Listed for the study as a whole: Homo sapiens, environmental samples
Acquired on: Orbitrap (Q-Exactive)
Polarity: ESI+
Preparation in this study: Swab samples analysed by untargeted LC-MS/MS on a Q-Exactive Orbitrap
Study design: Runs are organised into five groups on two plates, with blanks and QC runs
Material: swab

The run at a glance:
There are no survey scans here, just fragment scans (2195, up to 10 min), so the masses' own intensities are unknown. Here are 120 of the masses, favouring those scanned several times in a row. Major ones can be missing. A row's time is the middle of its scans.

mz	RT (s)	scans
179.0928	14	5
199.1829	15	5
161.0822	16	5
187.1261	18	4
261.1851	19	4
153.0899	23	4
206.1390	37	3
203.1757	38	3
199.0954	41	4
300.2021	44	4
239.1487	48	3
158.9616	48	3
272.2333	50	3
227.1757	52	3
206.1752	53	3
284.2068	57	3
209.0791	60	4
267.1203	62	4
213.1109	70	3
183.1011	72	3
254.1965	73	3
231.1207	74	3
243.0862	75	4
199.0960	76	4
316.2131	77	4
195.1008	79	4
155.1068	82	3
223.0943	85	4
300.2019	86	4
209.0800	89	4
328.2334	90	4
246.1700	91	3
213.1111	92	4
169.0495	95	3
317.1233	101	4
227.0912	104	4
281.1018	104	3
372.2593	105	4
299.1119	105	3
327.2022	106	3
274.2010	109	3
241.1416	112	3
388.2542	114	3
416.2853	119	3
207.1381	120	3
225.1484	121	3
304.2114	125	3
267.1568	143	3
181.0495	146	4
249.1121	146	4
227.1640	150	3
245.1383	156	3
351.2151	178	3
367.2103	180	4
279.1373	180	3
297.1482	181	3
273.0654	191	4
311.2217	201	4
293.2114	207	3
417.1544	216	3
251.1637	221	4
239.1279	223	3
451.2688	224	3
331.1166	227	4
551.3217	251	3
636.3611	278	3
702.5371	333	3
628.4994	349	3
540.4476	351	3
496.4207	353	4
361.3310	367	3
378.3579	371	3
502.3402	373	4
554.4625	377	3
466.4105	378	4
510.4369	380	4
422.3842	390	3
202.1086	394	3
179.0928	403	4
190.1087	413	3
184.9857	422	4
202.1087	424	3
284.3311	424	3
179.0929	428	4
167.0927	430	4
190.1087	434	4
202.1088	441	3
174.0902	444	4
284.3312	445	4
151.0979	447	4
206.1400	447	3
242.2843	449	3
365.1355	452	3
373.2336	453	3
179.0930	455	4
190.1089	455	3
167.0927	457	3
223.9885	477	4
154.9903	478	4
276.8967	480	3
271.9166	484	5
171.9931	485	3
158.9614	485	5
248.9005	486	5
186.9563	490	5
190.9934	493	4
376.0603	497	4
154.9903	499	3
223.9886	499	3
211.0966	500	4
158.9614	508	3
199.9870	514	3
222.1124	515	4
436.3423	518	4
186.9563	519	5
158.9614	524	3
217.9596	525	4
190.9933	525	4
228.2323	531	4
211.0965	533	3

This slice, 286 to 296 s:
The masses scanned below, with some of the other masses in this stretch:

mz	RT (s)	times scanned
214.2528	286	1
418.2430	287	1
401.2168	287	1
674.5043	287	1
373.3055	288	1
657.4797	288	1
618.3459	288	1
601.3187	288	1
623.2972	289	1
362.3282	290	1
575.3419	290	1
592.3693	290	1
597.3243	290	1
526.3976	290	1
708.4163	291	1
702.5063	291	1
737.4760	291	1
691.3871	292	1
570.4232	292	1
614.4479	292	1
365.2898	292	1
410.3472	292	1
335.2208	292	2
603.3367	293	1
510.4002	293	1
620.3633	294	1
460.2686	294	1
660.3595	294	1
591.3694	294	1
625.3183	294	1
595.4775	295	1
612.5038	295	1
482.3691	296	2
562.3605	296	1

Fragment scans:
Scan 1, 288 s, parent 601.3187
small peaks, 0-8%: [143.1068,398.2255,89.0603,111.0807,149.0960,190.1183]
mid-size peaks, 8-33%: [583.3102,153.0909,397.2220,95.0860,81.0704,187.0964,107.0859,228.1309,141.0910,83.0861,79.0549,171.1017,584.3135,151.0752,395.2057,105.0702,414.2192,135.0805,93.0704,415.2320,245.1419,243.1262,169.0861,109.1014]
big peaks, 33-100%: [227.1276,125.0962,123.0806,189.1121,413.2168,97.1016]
C30H49O12+; most likely C30H48O12 as [M+H]+. No structure assigned. This scan alone may not settle the call. (p = 0.75).
Peak assignments:
  583.3102 C30H47O11+
  415.2320 C21H35O8+
  413.2168 C21H33O8+
  397.2220 C21H33O7+
  395.2057 C21H31O7+
  227.1276 C12H19O4+
  189.1121 C9H17O4+
  187.0964 C9H15O4+
  171.1017 C9H15O3+
  169.0861 C9H13O3+
  153.0909 C9H13O2+
  151.0752 C9H11O2+
  149.0960 C10H13O+
  143.1068 C8H15O2+
  141.0910 C8H13O2+
  135.0805 C9H11O+
  125.0962 C8H13O+
  123.0806 C8H11O+
  111.0807 C7H11O+
  109.1014 C8H13+
  107.0859 C8H11+
  105.0702 C8H9+
  97.1016 C7H13+
  95.0860 C7H11+
  93.0704 C7H9+
  89.0603 C4H9O2+
  83.0861 C6H11+
  81.0704 C6H9+
  79.0549 C6H7+

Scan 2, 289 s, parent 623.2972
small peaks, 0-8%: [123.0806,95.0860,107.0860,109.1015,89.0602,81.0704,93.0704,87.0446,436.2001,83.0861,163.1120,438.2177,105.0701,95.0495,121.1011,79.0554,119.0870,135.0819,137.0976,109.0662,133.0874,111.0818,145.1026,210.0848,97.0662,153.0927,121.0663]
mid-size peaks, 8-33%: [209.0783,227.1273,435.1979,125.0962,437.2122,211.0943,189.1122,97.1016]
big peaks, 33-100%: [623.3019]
By mass alone: 163.1120 C11H15O+, 125.0962 C8H13O+, 123.0806 C8H11O+, 121.1011 C9H13+, 109.1015 C8H13+, 107.0860 C8H11+, 105.0701 C8H9+, 97.1016 C7H13+, 95.0860 C7H11+, 95.0495 C6H7O+, 93.0704 C7H9+, 89.0602 C4H9O2+, 87.0446 C4H7O2+, 83.0861 C6H11+, 81.0704 C6H9+.

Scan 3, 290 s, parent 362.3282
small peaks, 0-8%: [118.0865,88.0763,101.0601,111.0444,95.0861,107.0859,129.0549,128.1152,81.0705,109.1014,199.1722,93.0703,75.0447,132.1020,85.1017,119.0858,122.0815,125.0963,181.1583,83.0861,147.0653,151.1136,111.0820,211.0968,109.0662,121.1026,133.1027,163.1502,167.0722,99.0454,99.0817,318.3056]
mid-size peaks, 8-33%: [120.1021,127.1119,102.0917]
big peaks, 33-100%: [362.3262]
By mass alone: 132.1020 C6H14NO2+, 129.0549 C6H9O3+, 127.1119 C8H15O+, 125.0963 C8H13O+, 122.0815 C4H12NO3+, 120.1021 C5H14NO2+, 119.0858 C9H11+, 118.0865 C5H12NO2+, 111.0444 C6H7O2+, 109.1014 C8H13+, 107.0859 C8H11+, 102.0917 C5H12NO+, 101.0601 C5H9O2+, 95.0861 C7H11+, 93.0703 C7H9+, 88.0763 C4H10NO+, 85.1017 C6H13+, 83.0861 C6H11+, 81.0705 C6H9+, 75.0447 C3H7O2+. Candidate ion formulas, none certain: C20H44NO4+, score 0.35.

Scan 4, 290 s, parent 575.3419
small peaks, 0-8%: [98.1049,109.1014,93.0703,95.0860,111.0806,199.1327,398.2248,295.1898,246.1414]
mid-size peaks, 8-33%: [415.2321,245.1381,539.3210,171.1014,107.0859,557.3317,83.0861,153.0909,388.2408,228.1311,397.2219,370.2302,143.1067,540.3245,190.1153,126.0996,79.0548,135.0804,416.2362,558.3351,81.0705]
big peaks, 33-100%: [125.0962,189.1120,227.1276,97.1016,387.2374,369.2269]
Tentative composition C29H51O11+.
Peak assignments:
  557.3317 C29H49O10+
  539.3210 C29H47O9+
  415.2321 C21H35O8+
  397.2219 C21H33O7+
  387.2374 C20H35O7+
  369.2269 C20H33O6+
  245.1381 C12H21O5+
  227.1276 C12H19O4+
  189.1120 C9H17O4+
  171.1014 C9H15O3+
  153.0909 C9H13O2+
  143.1067 C8H15O2+
  135.0804 C9H11O+
  125.0962 C8H13O+
  109.1014 C8H13+
  107.0859 C8H11+
  97.1016 C7H13+
  93.0703 C7H9+
  83.0861 C6H11+
  81.0705 C6H9+
  79.0548 C6H7+

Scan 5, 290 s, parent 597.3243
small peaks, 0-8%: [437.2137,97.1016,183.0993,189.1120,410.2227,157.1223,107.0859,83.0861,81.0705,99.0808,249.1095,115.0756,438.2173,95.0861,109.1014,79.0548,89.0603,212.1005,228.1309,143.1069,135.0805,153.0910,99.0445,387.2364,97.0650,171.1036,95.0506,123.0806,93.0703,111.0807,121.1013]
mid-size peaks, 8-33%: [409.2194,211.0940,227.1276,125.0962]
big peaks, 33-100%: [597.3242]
Tentative composition C29H50NaO11+.
Peak assignments:
  597.3242 C29H50NaO11+ precursor
  437.2137 C21H34NaO8+
  409.2194 C20H34NaO7+
  249.1095 C12H18NaO4+
  227.1276 C12H19O4+
  211.0940 C9H16NaO4+
  189.1120 C9H17O4+
  183.0993 C8H16NaO3+
  157.1223 C9H17O2+
  153.0910 C9H13O2+
  143.1069 C8H15O2+
  135.0805 C9H11O+
  125.0962 C8H13O+
  123.0806 C8H11O+
  121.1013 C9H13+
  115.0756 C6H11O2+
  111.0807 C7H11O+
  109.1014 C8H13+
  107.0859 C8H11+
  99.0808 C6H11O+
  99.0445 C5H7O2+
  97.1016 C7H13+
  97.0650 C6H9O+
  95.0861 C7H11+
  93.0703 C7H9+
  89.0603 C4H9O2+
  83.0861 C6H11+
  81.0705 C6H9+
  79.0548 C6H7+

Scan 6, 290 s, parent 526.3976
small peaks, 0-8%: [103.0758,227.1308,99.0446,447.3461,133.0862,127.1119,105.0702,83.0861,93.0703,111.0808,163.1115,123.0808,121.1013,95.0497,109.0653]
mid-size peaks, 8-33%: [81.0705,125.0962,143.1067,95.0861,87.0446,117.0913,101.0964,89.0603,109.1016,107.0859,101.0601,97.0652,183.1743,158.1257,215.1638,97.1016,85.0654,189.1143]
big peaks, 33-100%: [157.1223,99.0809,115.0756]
Tentative composition C26H56NO9+. Another ion of the same compound would help confirm this. (p = 0.59).
Peak assignments:
  215.1638 C12H23O3+
  183.1743 C12H23O+
  163.1115 C11H15O+
  157.1223 C9H17O2+
  143.1067 C8H15O2+
  133.0862 C6H13O3+
  127.1119 C8H15O+
  125.0962 C8H13O+
  123.0808 C8H11O+
  121.1013 C9H13+
  117.0913 C6H13O2+
  115.0756 C6H11O2+
  111.0808 C7H11O+
  109.1016 C8H13+
  109.0653 C7H9O+
  107.0859 C8H11+
  105.0702 C8H9+
  103.0758 C5H11O2+
  101.0964 C6H13O+
  101.0601 C5H9O2+
  99.0809 C6H11O+
  99.0446 C5H7O2+
  97.1016 C7H13+
  97.0652 C6H9O+
  95.0861 C7H11+
  95.0497 C6H7O+
  93.0703 C7H9+
  89.0603 C4H9O2+
  87.0446 C4H7O2+
  85.0654 C5H9O+
  83.0861 C6H11+
  81.0705 C6H9+

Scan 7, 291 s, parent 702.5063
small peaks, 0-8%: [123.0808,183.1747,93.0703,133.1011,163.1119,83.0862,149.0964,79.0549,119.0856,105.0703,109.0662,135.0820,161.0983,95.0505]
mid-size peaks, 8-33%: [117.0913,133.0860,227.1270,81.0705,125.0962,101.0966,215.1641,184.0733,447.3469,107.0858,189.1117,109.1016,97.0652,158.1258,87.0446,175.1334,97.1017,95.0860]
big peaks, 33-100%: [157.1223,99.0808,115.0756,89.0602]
Candidate ion formulas, none certain: C38H73NO8P+, score 0.75. If right, neutral C38H72NO8P, [M+H]+. If C38H73NO8P+: fragments: 447.3469 C28H47O4+, 227.1270 C12H19O4+, 215.1641 C12H23O3+, 189.1117 C9H17O4+, 184.0733 C5H15NO4P+, 183.1747 C12H23O+, 175.1334 C9H19O3+, 163.1119 C11H15O+, 157.1223 C9H17O2+, 149.0964 C10H13O+, 133.1011 C10H13+, 125.0962 C8H13O+, 123.0808 C8H11O+, 119.0856 C9H11+, 117.0913 C6H13O2+, 115.0756 C6H11O2+, 109.1016 C8H13+, 107.0858 C8H11+, 105.0703 C8H9+, 101.0966 C6H13O+, 99.0808 C6H11O+, 97.1017 C7H13+, 97.0652 C6H9O+, 95.0860 C7H11+, 93.0703 C7H9+, 87.0446 C4H7O2+, 83.0862 C6H11+, 81.0705 C6H9+, 79.0549 C6H7+.

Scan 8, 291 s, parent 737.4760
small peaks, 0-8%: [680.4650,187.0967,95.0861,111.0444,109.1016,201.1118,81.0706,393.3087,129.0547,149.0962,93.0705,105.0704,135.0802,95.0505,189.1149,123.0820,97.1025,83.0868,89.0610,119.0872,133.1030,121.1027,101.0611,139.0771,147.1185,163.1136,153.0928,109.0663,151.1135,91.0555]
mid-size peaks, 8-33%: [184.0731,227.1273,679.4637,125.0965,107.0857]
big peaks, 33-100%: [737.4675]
By mass alone: 149.0962 C10H13O+, 129.0547 C6H9O3+, 125.0965 C8H13O+, 111.0444 C6H7O2+, 109.1016 C8H13+, 107.0857 C8H11+, 105.0704 C8H9+, 95.0861 C7H11+, 93.0705 C7H9+, 81.0706 C6H9+.

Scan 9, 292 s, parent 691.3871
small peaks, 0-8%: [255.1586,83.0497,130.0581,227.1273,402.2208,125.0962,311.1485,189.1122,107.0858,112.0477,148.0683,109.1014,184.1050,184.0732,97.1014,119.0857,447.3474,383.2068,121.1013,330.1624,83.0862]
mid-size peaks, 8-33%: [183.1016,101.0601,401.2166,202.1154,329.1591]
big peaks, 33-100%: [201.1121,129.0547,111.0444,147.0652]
Tentative composition C34H59O14+. Another ion of the same compound would help confirm this. (p = 0.59).
Peak assignments:
  401.2166 C20H33O8+
  329.1591 C16H25O7+
  255.1586 C14H23O4+
  227.1273 C12H19O4+
  201.1121 C10H17O4+
  183.1016 C10H15O3+
  147.0652 C6H11O4+
  129.0547 C6H9O3+
  111.0444 C6H7O2+
  101.0601 C5H9O2+
  83.0497 C5H7O+

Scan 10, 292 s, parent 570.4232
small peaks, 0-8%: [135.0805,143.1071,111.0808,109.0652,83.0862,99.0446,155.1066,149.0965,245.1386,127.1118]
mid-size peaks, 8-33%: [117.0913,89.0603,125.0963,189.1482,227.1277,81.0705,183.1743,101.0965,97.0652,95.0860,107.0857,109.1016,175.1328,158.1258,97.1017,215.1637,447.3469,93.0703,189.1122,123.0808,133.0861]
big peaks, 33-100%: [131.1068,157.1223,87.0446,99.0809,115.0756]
Tentative composition C28H60NO10+. Another ion of the same compound would help confirm this. (p = 0.50).
Peak assignments:
  245.1386 C12H21O5+
  227.1277 C12H19O4+
  215.1637 C12H23O3+
  189.1482 C10H21O3+
  189.1122 C9H17O4+
  183.1743 C12H23O+
  175.1328 C9H19O3+
  157.1223 C9H17O2+
  155.1066 C9H15O2+
  149.0965 C10H13O+
  143.1071 C8H15O2+
  135.0805 C9H11O+
  133.0861 C6H13O3+
  131.1068 C7H15O2+
  127.1118 C8H15O+
  125.0963 C8H13O+
  123.0808 C8H11O+
  117.0913 C6H13O2+
  115.0756 C6H11O2+
  111.0808 C7H11O+
  109.1016 C8H13+
  109.0652 C7H9O+
  107.0857 C8H11+
  101.0965 C6H13O+
  99.0809 C6H11O+
  99.0446 C5H7O2+
  97.1017 C7H13+
  97.0652 C6H9O+
  95.0860 C7H11+
  93.0703 C7H9+
  89.0603 C4H9O2+
  87.0446 C4H7O2+
  83.0862 C6H11+
  81.0705 C6H9+

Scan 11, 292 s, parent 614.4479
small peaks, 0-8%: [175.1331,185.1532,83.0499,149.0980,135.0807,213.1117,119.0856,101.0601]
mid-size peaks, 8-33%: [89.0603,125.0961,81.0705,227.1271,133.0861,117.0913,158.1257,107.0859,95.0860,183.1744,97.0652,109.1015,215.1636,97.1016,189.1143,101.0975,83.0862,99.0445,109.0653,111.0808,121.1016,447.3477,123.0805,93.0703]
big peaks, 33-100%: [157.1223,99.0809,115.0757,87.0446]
Tentative composition C30H64NO11+. This scan alone may not settle the call. (p = 0.61).
Peak assignments:
  227.1271 C12H19O4+
  215.1636 C12H23O3+
  213.1117 C11H17O4+
  189.1143 C12H15NO+•
  185.1532 C11H21O2+
  183.1744 C12H23O+
  175.1331 C9H19O3+
  157.1223 C9H17O2+
  135.0807 C9H11O+
  133.0861 C6H13O3+
  125.0961 C8H13O+
  123.0805 C8H11O+
  121.1016 C9H13+
  119.0856 C9H11+
  117.0913 C6H13O2+
  115.0757 C6H11O2+
  111.0808 C7H11O+
  109.1015 C8H13+
  109.0653 C7H9O+
  107.0859 C8H11+
  101.0601 C5H9O2+
  99.0809 C6H11O+
  99.0445 C5H7O2+
  97.1016 C7H13+
  97.0652 C6H9O+
  95.0860 C7H11+
  93.0703 C7H9+
  89.0603 C4H9O2+
  87.0446 C4H7O2+
  83.0862 C6H11+
  83.0499 C5H7O+
  81.0705 C6H9+

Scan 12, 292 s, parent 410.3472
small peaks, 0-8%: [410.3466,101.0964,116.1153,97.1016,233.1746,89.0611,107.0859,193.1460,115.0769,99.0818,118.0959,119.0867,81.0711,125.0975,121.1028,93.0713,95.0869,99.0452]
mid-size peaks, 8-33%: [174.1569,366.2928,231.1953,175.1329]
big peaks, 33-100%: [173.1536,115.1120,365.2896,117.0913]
Tentative composition C21H48NO6+. This scan alone may not settle the call. (p = 0.67).
Candidates for C21H44O6 [M+NH4]+, with the chance of each:
  2-[2-[2-[2-(2-undecoxyethoxy)ethoxy]ethoxy]ethoxy]ethanol, CCCCCCCCCCCOCCOCCOCCOCCOCCO: 40%
  CC(C)CCCCCCCCOCCOCCOCCOCCOCCO: 3%
  none of these: 57%
Peak assignments:
  410.3466 C21H48NO6+ precursor
  365.2896 C19H41O6+
  175.1329 C9H19O3+
  173.1536 C10H21O2+
  117.0913 C6H13O2+
  115.1120 C7H15O+
  101.0964 C6H13O+
  97.1016 C7H13+

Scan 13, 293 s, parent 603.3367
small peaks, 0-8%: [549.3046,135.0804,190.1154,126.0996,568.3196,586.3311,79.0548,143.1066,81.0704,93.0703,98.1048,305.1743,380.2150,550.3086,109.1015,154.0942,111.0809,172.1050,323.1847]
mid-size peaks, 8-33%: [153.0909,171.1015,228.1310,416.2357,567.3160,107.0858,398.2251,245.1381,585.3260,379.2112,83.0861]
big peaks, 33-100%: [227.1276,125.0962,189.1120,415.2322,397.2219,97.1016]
Tentative composition C30H51O12+.
Peak assignments:
  585.3260 C30H49O11+
  567.3160 C30H47O10+
  549.3046 C30H45O9+
  415.2322 C21H35O8+
  397.2219 C21H33O7+
  379.2112 C21H31O6+
  245.1381 C12H21O5+
  227.1276 C12H19O4+
  189.1120 C9H17O4+
  171.1015 C9H15O3+
  153.0909 C9H13O2+
  143.1066 C8H15O2+
  135.0804 C9H11O+
  125.0962 C8H13O+
  107.0858 C8H11+
  97.1016 C7H13+
  83.0861 C6H11+
  81.0704 C6H9+
  79.0548 C6H7+

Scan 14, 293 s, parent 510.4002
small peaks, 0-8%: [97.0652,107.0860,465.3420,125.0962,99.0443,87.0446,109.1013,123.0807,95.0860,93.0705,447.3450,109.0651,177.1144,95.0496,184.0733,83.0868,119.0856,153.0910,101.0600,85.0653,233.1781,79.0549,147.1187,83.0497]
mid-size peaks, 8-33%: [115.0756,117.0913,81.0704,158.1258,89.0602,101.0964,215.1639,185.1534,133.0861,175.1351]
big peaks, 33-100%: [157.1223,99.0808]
Tentative composition C26H56NO8+. This spectrum alone may not be enough to confirm it. (p = 0.59).
Peak assignments:
  465.3420 C24H49O8+
  215.1639 C12H23O3+
  185.1534 C11H21O2+
  157.1223 C9H17O2+
  133.0861 C6H13O3+
  125.0962 C8H13O+
  123.0807 C8H11O+
  117.0913 C6H13O2+
  115.0756 C6H11O2+
  109.1013 C8H13+
  109.0651 C7H9O+
  107.0860 C8H11+
  101.0964 C6H13O+
  99.0808 C6H11O+
  99.0443 C5H7O2+
  97.0652 C6H9O+
  95.0860 C7H11+
  95.0496 C6H7O+
  93.0705 C7H9+
  89.0602 C4H9O2+
  87.0446 C4H7O2+
  81.0704 C6H9+

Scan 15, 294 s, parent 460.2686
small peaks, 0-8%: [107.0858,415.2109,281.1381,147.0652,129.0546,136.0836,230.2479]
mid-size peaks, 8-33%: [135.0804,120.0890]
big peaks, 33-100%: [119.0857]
Tentative composition C26H38NO6+. This scan alone may not settle the call. (p = 0.85).
Peak assignments:
  415.2109 C24H31O6+
  135.0804 C9H11O+
  119.0857 C9H11+
  107.0858 C8H11+

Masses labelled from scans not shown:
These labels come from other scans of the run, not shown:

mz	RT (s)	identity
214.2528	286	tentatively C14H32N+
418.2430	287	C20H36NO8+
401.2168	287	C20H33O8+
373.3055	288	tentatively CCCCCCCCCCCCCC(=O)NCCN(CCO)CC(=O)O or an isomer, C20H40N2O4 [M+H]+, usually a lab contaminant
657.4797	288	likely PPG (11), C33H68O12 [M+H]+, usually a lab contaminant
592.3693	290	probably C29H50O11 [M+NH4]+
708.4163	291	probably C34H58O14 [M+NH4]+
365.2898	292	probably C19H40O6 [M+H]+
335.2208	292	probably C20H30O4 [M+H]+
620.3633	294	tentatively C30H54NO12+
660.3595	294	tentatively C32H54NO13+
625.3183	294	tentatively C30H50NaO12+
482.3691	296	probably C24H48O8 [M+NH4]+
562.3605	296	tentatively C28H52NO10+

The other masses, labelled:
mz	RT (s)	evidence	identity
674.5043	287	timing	probably [M+NH4]+ of the molecule that gives 657.4797 (likely PPG (11)), usually a lab contaminant
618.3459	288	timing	probably [M+NH4]+ of the molecule that gives 601.3187 (C30H48O12)
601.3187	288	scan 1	probably C30H48O12 [M+H]+
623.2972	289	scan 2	unknown
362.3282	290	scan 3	unknown
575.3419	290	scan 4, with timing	probably [M+H]+ of the molecule that gives 592.3693 (C29H50O11)
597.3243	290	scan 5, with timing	probably [M+Na]+ of the molecule that gives 592.3693 (C29H50O11)
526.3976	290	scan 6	tentatively C26H56NO9+
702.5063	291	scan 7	unknown
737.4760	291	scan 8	unknown
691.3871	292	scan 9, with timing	probably [M+H]+ of the molecule that gives 708.4163 (C34H58O14)
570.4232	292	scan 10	tentatively C28H60NO10+
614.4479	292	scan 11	tentatively C30H64NO11+
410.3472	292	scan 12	tentatively C21H48NO6+
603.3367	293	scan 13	tentatively C30H51O12+
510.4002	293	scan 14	tentatively C26H56NO8+
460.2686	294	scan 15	tentatively C26H38NO6+
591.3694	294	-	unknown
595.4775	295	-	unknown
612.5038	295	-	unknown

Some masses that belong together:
- At 288 s, 2 masses probably come from one molecule, likely PPG (11) (C33H68O12), usually a lab contaminant: 657.4797 [M+H]+ and 674.5043 [M+NH4]+.
- At 288 s, 2 masses probably come from one molecule, C30H48O12: 601.3187 [M+H]+ and 618.3459 [M+NH4]+.
- At 290 s, 3 masses probably come from one molecule, C29H50O11: 592.3693 [M+NH4]+, 575.3419 [M+H]+ and 597.3243 [M+Na]+.
- At 291 s, 2 masses probably come from one molecule, C34H58O14: 708.4163 [M+NH4]+ and 691.3871 [M+H]+.